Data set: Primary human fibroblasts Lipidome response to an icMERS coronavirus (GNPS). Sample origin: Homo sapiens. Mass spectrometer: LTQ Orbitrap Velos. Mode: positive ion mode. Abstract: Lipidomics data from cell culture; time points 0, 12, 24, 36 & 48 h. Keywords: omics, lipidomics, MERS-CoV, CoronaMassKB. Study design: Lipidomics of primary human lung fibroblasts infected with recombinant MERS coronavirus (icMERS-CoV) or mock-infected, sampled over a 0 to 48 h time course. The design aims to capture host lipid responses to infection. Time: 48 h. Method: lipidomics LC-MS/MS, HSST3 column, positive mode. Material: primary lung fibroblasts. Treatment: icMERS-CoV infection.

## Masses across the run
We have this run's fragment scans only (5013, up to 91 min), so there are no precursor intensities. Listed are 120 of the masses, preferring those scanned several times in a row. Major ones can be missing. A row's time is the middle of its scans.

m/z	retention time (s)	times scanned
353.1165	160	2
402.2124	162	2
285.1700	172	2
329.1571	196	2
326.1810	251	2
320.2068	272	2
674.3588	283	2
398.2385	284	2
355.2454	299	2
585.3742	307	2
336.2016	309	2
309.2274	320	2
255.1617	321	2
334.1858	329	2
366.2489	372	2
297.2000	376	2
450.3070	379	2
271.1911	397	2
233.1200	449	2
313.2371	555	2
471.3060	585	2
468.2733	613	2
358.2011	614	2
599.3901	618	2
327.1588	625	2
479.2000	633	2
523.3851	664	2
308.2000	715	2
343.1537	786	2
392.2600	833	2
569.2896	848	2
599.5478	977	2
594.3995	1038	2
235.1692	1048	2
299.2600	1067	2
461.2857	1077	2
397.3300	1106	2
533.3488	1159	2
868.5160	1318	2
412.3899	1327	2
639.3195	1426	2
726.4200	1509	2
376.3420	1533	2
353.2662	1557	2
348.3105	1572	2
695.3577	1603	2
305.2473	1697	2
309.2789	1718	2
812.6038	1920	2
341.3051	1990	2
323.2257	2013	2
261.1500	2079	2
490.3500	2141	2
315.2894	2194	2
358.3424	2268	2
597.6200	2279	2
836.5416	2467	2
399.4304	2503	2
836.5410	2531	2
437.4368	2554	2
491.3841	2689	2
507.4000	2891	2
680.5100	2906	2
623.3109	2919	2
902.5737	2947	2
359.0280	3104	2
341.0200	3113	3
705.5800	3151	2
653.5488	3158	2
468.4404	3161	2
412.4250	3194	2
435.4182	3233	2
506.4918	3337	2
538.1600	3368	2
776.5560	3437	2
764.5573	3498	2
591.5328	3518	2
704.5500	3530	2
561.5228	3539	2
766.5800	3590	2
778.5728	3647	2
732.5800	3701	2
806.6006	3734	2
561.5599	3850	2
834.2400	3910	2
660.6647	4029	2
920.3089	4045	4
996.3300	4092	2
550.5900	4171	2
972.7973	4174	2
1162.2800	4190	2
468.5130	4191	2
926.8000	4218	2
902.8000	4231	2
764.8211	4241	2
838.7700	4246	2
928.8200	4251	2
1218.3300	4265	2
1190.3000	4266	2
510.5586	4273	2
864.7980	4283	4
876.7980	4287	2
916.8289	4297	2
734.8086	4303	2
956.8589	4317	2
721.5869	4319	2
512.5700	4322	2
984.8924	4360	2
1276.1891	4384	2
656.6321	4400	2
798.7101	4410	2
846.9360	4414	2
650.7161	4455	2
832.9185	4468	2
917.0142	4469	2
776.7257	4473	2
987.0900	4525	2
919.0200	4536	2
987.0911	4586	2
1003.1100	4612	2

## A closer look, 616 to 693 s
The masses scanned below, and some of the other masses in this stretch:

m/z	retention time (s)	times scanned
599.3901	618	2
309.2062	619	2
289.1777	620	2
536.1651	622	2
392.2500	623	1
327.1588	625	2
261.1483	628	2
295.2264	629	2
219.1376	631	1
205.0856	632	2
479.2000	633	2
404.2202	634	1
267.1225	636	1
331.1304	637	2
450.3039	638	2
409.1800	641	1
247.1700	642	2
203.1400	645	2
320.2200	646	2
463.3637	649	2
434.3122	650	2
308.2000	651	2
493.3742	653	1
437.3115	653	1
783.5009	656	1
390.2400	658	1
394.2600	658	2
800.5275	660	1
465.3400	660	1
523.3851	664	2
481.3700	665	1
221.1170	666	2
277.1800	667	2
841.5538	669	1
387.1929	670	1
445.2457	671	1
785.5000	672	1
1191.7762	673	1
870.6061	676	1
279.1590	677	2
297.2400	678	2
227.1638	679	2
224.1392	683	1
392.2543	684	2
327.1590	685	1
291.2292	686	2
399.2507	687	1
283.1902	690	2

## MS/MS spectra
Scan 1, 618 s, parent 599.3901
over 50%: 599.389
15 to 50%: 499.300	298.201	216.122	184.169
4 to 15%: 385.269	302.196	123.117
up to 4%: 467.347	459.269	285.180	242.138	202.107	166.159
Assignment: By mass alone: 166.159 C11H20N+, 123.117 C9H15+. No confident formula. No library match.

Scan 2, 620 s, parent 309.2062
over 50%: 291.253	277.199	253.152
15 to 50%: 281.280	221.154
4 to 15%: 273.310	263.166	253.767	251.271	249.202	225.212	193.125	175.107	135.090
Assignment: Ion formula C18H29O4+; adduct and structure open. A better scan would help confirm this. Much of the strong signal is not assigned to this ion.

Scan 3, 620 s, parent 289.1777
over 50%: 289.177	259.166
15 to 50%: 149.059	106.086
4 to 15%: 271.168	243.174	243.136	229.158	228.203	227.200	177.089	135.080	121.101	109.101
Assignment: Ion formula probably C18H25O3+. A better scan would help confirm this.

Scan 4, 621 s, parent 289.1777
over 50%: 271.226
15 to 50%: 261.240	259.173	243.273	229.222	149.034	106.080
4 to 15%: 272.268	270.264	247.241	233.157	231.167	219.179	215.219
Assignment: Ion formula probably C18H25O3+. A better scan would help confirm this. Much of the strong signal is not assigned to this ion.

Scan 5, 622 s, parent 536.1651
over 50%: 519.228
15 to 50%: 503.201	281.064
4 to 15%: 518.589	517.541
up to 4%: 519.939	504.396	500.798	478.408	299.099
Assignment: Reads as siloxane background ion. A better scan would help confirm this.

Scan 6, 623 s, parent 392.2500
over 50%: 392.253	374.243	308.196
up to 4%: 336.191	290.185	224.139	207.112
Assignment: Candidate ion formulas, none certain: C19H35N3NaO4+, score 0.19. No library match.

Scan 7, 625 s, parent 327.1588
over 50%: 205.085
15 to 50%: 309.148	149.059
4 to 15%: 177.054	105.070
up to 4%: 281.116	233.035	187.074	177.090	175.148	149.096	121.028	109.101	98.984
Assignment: Likely formula C20H22O4 ([M+H]+, ion C20H23O4+). Likely class: Organooxygen compounds.
Structure candidates for C20H22O4 [M+H]+, most likely first:
- 0.21 CCOc1ccc(C(=O)CCC(=O)c2ccc(OCC)cc2)cc1 (in silico)
- 0.79 not listed
Peak formulas, by exact mass:
- m/z 105.070 C8H9+
- m/z 149.059 C9H9O2+
- m/z 177.054 C10H9O3+
- m/z 205.085 C12H13O3+
- m/z 309.148 C20H21O3+

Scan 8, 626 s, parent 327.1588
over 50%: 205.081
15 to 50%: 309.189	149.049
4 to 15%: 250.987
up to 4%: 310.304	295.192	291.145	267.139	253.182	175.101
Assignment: Ion formula C20H23O4+; adduct and structure open. A better scan would help confirm this. Much of the strong signal is not assigned to this ion.

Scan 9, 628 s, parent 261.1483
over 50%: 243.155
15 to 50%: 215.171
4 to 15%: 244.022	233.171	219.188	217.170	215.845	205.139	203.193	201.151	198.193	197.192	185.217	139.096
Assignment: Ion formula C16H21O3+; adduct and structure open. A better scan would help confirm this. Much of the strong signal is not assigned to this ion.

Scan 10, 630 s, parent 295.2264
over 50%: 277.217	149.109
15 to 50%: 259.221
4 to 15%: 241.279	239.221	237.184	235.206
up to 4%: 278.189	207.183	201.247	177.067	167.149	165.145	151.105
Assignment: Likely formula C18H30O3 ([M+H]+, ion C18H31O3+).
Peak formulas, by exact mass:
- m/z 235.206 C16H27O+
- m/z 237.184 C15H25O2+
- m/z 277.217 C18H29O2+

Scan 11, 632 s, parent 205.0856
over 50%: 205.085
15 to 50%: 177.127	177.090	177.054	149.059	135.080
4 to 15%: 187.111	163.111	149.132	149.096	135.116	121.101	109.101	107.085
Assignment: Ion formula probably C12H13O3+.
Structure candidates for C12H14O4 [M+H-H2O]+, most likely first:
- 0.17 4-(4-ethoxyphenyl)-4-oxobutanoic acid, CCOc1ccc(C(=O)CCC(=O)O)cc1
- 0.83 not listed
Peak formulas, by exact mass:
- m/z 107.085 C8H11+
- m/z 121.101 C9H13+
- m/z 135.080 C9H11O+
- m/z 149.059 C9H9O2+
- m/z 149.096 C10H13O+
- m/z 177.054 C10H9O3+
- m/z 177.090 C11H13O2+
- m/z 205.085 precursor

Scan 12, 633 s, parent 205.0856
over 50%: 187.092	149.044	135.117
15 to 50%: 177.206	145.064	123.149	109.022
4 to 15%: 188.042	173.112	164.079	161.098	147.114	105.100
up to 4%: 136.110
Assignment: Neutral losses: C2H4O2 to 145.064. No confident formula. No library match.

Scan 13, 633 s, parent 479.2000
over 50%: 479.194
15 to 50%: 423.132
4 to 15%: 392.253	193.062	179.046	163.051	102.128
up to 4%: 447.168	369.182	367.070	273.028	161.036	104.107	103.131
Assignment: Ion formula probably C21H37O8P2+.
Peak formulas, by exact mass:
- m/z 161.036 C6H10O3P+
- m/z 163.051 C6H12O3P+
- m/z 179.046 C6H12O4P+
- m/z 193.062 C7H14O4P+
- m/z 367.070 C13H21O8P2+
- m/z 369.182 C19H30O5P+
- m/z 423.132 C17H29O8P2+
- m/z 447.168 C20H33O7P2+
- m/z 479.194 precursor

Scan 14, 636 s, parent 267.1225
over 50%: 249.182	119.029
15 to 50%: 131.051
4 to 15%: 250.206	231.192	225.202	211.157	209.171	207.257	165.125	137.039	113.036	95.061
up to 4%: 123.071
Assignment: Ion formula probably C14H19O5+. A better scan would help confirm this. Much of the strong signal is not assigned to this ion.

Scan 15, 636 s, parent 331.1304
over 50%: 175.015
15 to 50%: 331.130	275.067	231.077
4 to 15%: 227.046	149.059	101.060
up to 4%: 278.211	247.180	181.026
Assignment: Ion formula probably C15H24O6P+.
Structure candidates for C15H23O6P [M+H]+, most likely first:
- 0.15 CCCCOP(=O)(OCC1(CO)COC1)Oc1ccccc1 (in silico)
- 0.85 not listed
Peak formulas, by exact mass:
- m/z 101.060 C5H9O2+
- m/z 149.059 C9H9O2+
- m/z 175.015 C6H8O4P+
- m/z 227.046 C10H12O4P+
- m/z 231.077 C10H16O4P+
- m/z 275.067 C11H16O6P+
- m/z 331.130 precursor

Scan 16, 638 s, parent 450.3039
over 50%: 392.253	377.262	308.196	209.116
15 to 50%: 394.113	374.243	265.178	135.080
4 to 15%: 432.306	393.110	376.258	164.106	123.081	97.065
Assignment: By mass alone: 123.081 C8H11O+. No confident formula. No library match.

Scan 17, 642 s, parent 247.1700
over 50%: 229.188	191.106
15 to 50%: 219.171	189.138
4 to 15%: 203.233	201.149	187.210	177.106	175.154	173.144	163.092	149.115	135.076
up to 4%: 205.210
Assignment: Ion formula C16H23O2+; adduct and structure open. A better scan would help confirm this. Much of the strong signal is not assigned to this ion.

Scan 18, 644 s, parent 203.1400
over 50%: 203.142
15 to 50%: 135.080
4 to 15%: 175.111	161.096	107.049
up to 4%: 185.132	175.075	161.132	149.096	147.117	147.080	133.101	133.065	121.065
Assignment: Likely formula C14H18O ([M+H]+, ion C14H19O+).
Peak formulas, by exact mass:
- m/z 107.049 C7H7O+
- m/z 133.065 C9H9O+
- m/z 135.080 C9H11O+
- m/z 147.080 C10H11O+
- m/z 147.117 C11H15+
- m/z 149.096 C10H13O+
- m/z 161.096 C11H13O+
- m/z 175.111 C12H15O+
- m/z 203.142 precursor

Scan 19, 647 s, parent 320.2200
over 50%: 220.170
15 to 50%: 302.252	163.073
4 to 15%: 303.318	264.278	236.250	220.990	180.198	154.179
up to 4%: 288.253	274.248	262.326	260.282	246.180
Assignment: Likely formula C19H29NO3 ([M+H]+, ion C19H30NO3+). Likely class: Benzene and substituted derivatives. A better scan would help confirm this.
Structure candidates for C19H29NO3 [M+H]+, most likely first:
- 0.13 Cc1ccc(C(=O)OCCN2C(C)(C)CC(O)CC2(C)C)cc1 (in silico)
- 0.87 not listed
Peak formulas, by exact mass:
- m/z 220.170 C14H22NO+

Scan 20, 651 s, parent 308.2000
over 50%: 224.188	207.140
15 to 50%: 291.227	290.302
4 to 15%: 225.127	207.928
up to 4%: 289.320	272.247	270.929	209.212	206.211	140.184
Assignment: Ion formula probably C21H26NO+. A better scan would help confirm this. Much of the strong signal is not assigned to this ion.

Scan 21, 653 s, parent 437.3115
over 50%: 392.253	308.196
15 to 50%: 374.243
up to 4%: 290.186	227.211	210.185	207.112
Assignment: Ion formula probably C23H41N4O4+.
Peak formulas, by exact mass:
- m/z 308.196 C16H26N3O3+
- m/z 374.243 C21H32N3O3+
- m/z 392.253 C21H34N3O4+

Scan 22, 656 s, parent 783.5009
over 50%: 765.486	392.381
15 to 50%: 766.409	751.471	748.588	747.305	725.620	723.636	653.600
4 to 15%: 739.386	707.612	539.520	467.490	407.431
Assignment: Neutral losses: H2O to 765.486, CH4O to 751.471. No confident formula. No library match.

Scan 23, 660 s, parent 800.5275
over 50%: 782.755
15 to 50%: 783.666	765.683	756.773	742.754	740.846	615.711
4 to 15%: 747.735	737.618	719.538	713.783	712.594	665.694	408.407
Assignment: Ion formula probably C42H70N7O8+. This ion alone may not settle the call. Much of the strong signal is not assigned to this ion.

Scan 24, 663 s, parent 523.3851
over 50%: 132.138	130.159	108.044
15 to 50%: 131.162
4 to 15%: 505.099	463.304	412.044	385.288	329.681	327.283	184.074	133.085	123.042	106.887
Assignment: By mass alone: 132.138 C7H18NO+, 130.159 C8H20N+. No confident formula. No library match.

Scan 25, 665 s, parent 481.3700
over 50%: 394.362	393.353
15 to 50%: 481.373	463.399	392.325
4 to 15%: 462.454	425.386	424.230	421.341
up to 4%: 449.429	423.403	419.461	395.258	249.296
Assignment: Candidate ion formulas, none certain: C32H49O3+, score 0.10; C29H53O3S+, score 0.09. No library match.

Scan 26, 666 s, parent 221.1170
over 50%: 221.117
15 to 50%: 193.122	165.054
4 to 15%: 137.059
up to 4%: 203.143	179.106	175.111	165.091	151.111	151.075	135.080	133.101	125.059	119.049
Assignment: Ion formula C13H17O3+; adduct and structure open.
Peak formulas, by exact mass:
- m/z 119.049 C8H7O+
- m/z 125.059 C7H9O2+
- m/z 133.101 C10H13+
- m/z 135.080 C9H11O+
- m/z 137.059 C8H9O2+
- m/z 151.111 C10H15O+
- m/z 165.054 C9H9O3+
- m/z 165.091 C10H13O2+
- m/z 175.111 C12H15O+
- m/z 179.106 C11H15O2+
- m/z 193.122 C12H17O2+
- m/z 221.117 precursor

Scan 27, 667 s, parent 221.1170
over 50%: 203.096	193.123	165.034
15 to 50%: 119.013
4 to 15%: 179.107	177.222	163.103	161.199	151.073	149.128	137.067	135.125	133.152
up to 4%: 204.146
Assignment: Ion formula C13H17O3+; adduct and structure open. A better scan would help confirm this. Much of the strong signal is not assigned to this ion.

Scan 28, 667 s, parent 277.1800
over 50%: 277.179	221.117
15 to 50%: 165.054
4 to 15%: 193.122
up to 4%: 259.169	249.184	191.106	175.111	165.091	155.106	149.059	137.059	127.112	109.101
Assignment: Likely formula C17H24O3 ([M+H]+, ion C17H25O3+).
Peak formulas, by exact mass:
- m/z 165.054 C9H9O3+
- m/z 193.122 C12H17O2+
- m/z 221.117 C13H17O3+
- m/z 277.179 precursor

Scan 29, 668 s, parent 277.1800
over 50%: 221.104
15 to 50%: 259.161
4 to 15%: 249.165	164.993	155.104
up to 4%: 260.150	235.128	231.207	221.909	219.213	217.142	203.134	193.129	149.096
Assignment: Ion formula C17H25O3+; adduct and structure open. A better scan would help confirm this. Much of the strong signal is not assigned to this ion.

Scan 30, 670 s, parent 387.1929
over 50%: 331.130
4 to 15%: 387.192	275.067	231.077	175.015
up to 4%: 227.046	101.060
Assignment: Ion formula probably C21H27N2O5+. This ion alone may not settle the call.
Peak formulas, by exact mass:
- m/z 231.077 C12H11N2O3+
- m/z 275.067 C13H11N2O5+
- m/z 331.130 C17H19N2O5+
- m/z 387.192 precursor

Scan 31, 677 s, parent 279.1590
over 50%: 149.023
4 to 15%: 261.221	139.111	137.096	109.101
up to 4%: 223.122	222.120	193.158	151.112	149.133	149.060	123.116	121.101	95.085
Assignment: Likely formula C16H22O4 ([M+H]+, ion C16H23O4+). Likely class: Benzene and substituted derivatives.
Peak formulas, by exact mass:
- m/z 109.101 C8H13+
- m/z 137.096 C9H13O+
- m/z 139.111 C9H15O+
- m/z 149.023 C8H5O3+

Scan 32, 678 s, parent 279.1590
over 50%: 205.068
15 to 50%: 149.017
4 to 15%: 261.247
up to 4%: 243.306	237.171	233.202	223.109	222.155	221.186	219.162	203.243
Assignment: Ion formula C16H23O4+; adduct and structure open. A better scan would help confirm this. Much of the strong signal is not assigned to this ion.

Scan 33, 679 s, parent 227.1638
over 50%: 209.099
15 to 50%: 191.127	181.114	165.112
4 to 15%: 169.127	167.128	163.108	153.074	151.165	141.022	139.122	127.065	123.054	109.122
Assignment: Ion formula C13H23O3+; adduct and structure open. A better scan would help confirm this. Much of the strong signal is not assigned to this ion.

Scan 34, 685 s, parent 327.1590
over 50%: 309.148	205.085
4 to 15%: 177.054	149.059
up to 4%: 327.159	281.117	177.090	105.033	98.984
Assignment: Likely formula C20H22O4 ([M+H]+, ion C20H23O4+). Likely class: Organooxygen compounds.
Structure candidates for C20H22O4 [M+H]+, most likely first:
- 0.21 CCOc1ccc(C(=O)CCC(=O)c2ccc(OCC)cc2)cc1 (in silico)
- 0.79 not listed
Peak formulas, by exact mass:
- m/z 149.059 C9H9O2+
- m/z 177.054 C10H9O3+
- m/z 205.085 C12H13O3+
- m/z 309.148 C20H21O3+
- m/z 327.159 precursor

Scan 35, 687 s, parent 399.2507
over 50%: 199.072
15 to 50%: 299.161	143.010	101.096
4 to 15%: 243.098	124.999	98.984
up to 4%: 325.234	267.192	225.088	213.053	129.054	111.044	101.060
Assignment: [M+H]+ of C18H39O7P. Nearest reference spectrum Tri(butoxyethyl)phosphate, CCCCOCCOP(=O)(OCCOCCCC)OCCOCCCC; the fit is partial, so an isomer is as likely. (Organic acids and derivatives > Organic phosphoric acids and derivatives).
Peak formulas, by exact mass:
- m/z 98.984 H4O4P+
- m/z 101.096 C6H13O+
- m/z 124.999 C2H6O4P+
- m/z 143.010 C2H8O5P+
- m/z 199.072 C6H16O5P+
- m/z 225.088 C8H18O5P+
- m/z 243.098 C8H20O6P+
- m/z 299.161 C12H28O6P+

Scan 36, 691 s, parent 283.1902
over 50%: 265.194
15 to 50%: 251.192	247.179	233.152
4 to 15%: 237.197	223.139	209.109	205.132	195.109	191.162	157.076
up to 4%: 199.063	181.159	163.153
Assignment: Ion formula probably C16H27O4+. A better scan would help confirm this. Much of the strong signal is not assigned to this ion.

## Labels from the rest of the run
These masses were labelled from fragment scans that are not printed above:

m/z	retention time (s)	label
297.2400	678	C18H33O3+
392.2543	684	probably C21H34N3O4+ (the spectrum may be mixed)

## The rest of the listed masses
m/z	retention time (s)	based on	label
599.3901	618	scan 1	not assigned
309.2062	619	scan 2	probably C18H29O4+ (the spectrum may be mixed)
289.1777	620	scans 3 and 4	tentatively C18H25O3+
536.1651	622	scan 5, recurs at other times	probably a siloxane background ion (perhaps background, or a peak's tail)
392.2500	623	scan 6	not assigned
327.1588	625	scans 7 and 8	probably C20H22O4 [M+H]+
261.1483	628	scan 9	probably C16H21O3+ (the spectrum may be mixed)
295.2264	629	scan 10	probably C18H30O3 [M+H]+
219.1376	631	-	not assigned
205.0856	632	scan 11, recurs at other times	tentatively C12H13O3+ (perhaps background, or a peak's tail)
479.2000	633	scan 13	tentatively C21H37O8P2+
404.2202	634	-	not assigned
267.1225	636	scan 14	tentatively C14H19O5+ (the spectrum may be mixed)
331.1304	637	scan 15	tentatively C15H24O6P+
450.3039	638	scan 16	not assigned
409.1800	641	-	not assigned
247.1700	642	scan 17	probably C16H23O2+ (the spectrum may be mixed)
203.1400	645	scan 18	probably C14H18O [M+H]+
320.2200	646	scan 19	probably C19H29NO3 [M+H]+
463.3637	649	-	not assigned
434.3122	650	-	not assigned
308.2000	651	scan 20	tentatively C21H26NO+ (the spectrum may be mixed)
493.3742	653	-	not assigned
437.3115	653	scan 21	tentatively C23H41N4O4+
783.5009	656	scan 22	not assigned
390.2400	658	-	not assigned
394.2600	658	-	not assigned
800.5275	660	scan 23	tentatively C42H70N7O8+ (the spectrum may be mixed)
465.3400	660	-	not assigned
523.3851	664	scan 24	not assigned
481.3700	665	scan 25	not assigned
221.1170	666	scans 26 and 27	C13H17O3+
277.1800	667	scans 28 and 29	probably C17H24O3 [M+H]+
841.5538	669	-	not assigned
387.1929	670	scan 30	tentatively C21H27N2O5+
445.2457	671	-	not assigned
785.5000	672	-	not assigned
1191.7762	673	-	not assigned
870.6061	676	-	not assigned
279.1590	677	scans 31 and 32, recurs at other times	probably C16H22O4 [M+H]+ (perhaps background, or a peak's tail)
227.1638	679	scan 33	probably C13H23O3+ (the spectrum may be mixed)
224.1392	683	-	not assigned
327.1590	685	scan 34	probably C20H22O4 [M+H]+
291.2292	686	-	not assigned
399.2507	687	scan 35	tentatively Tri(butoxyethyl)phosphate or an isomer, C18H39O7P [M+H]+, usually a lab contaminant
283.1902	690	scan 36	tentatively C16H27O4+ (the spectrum may be mixed)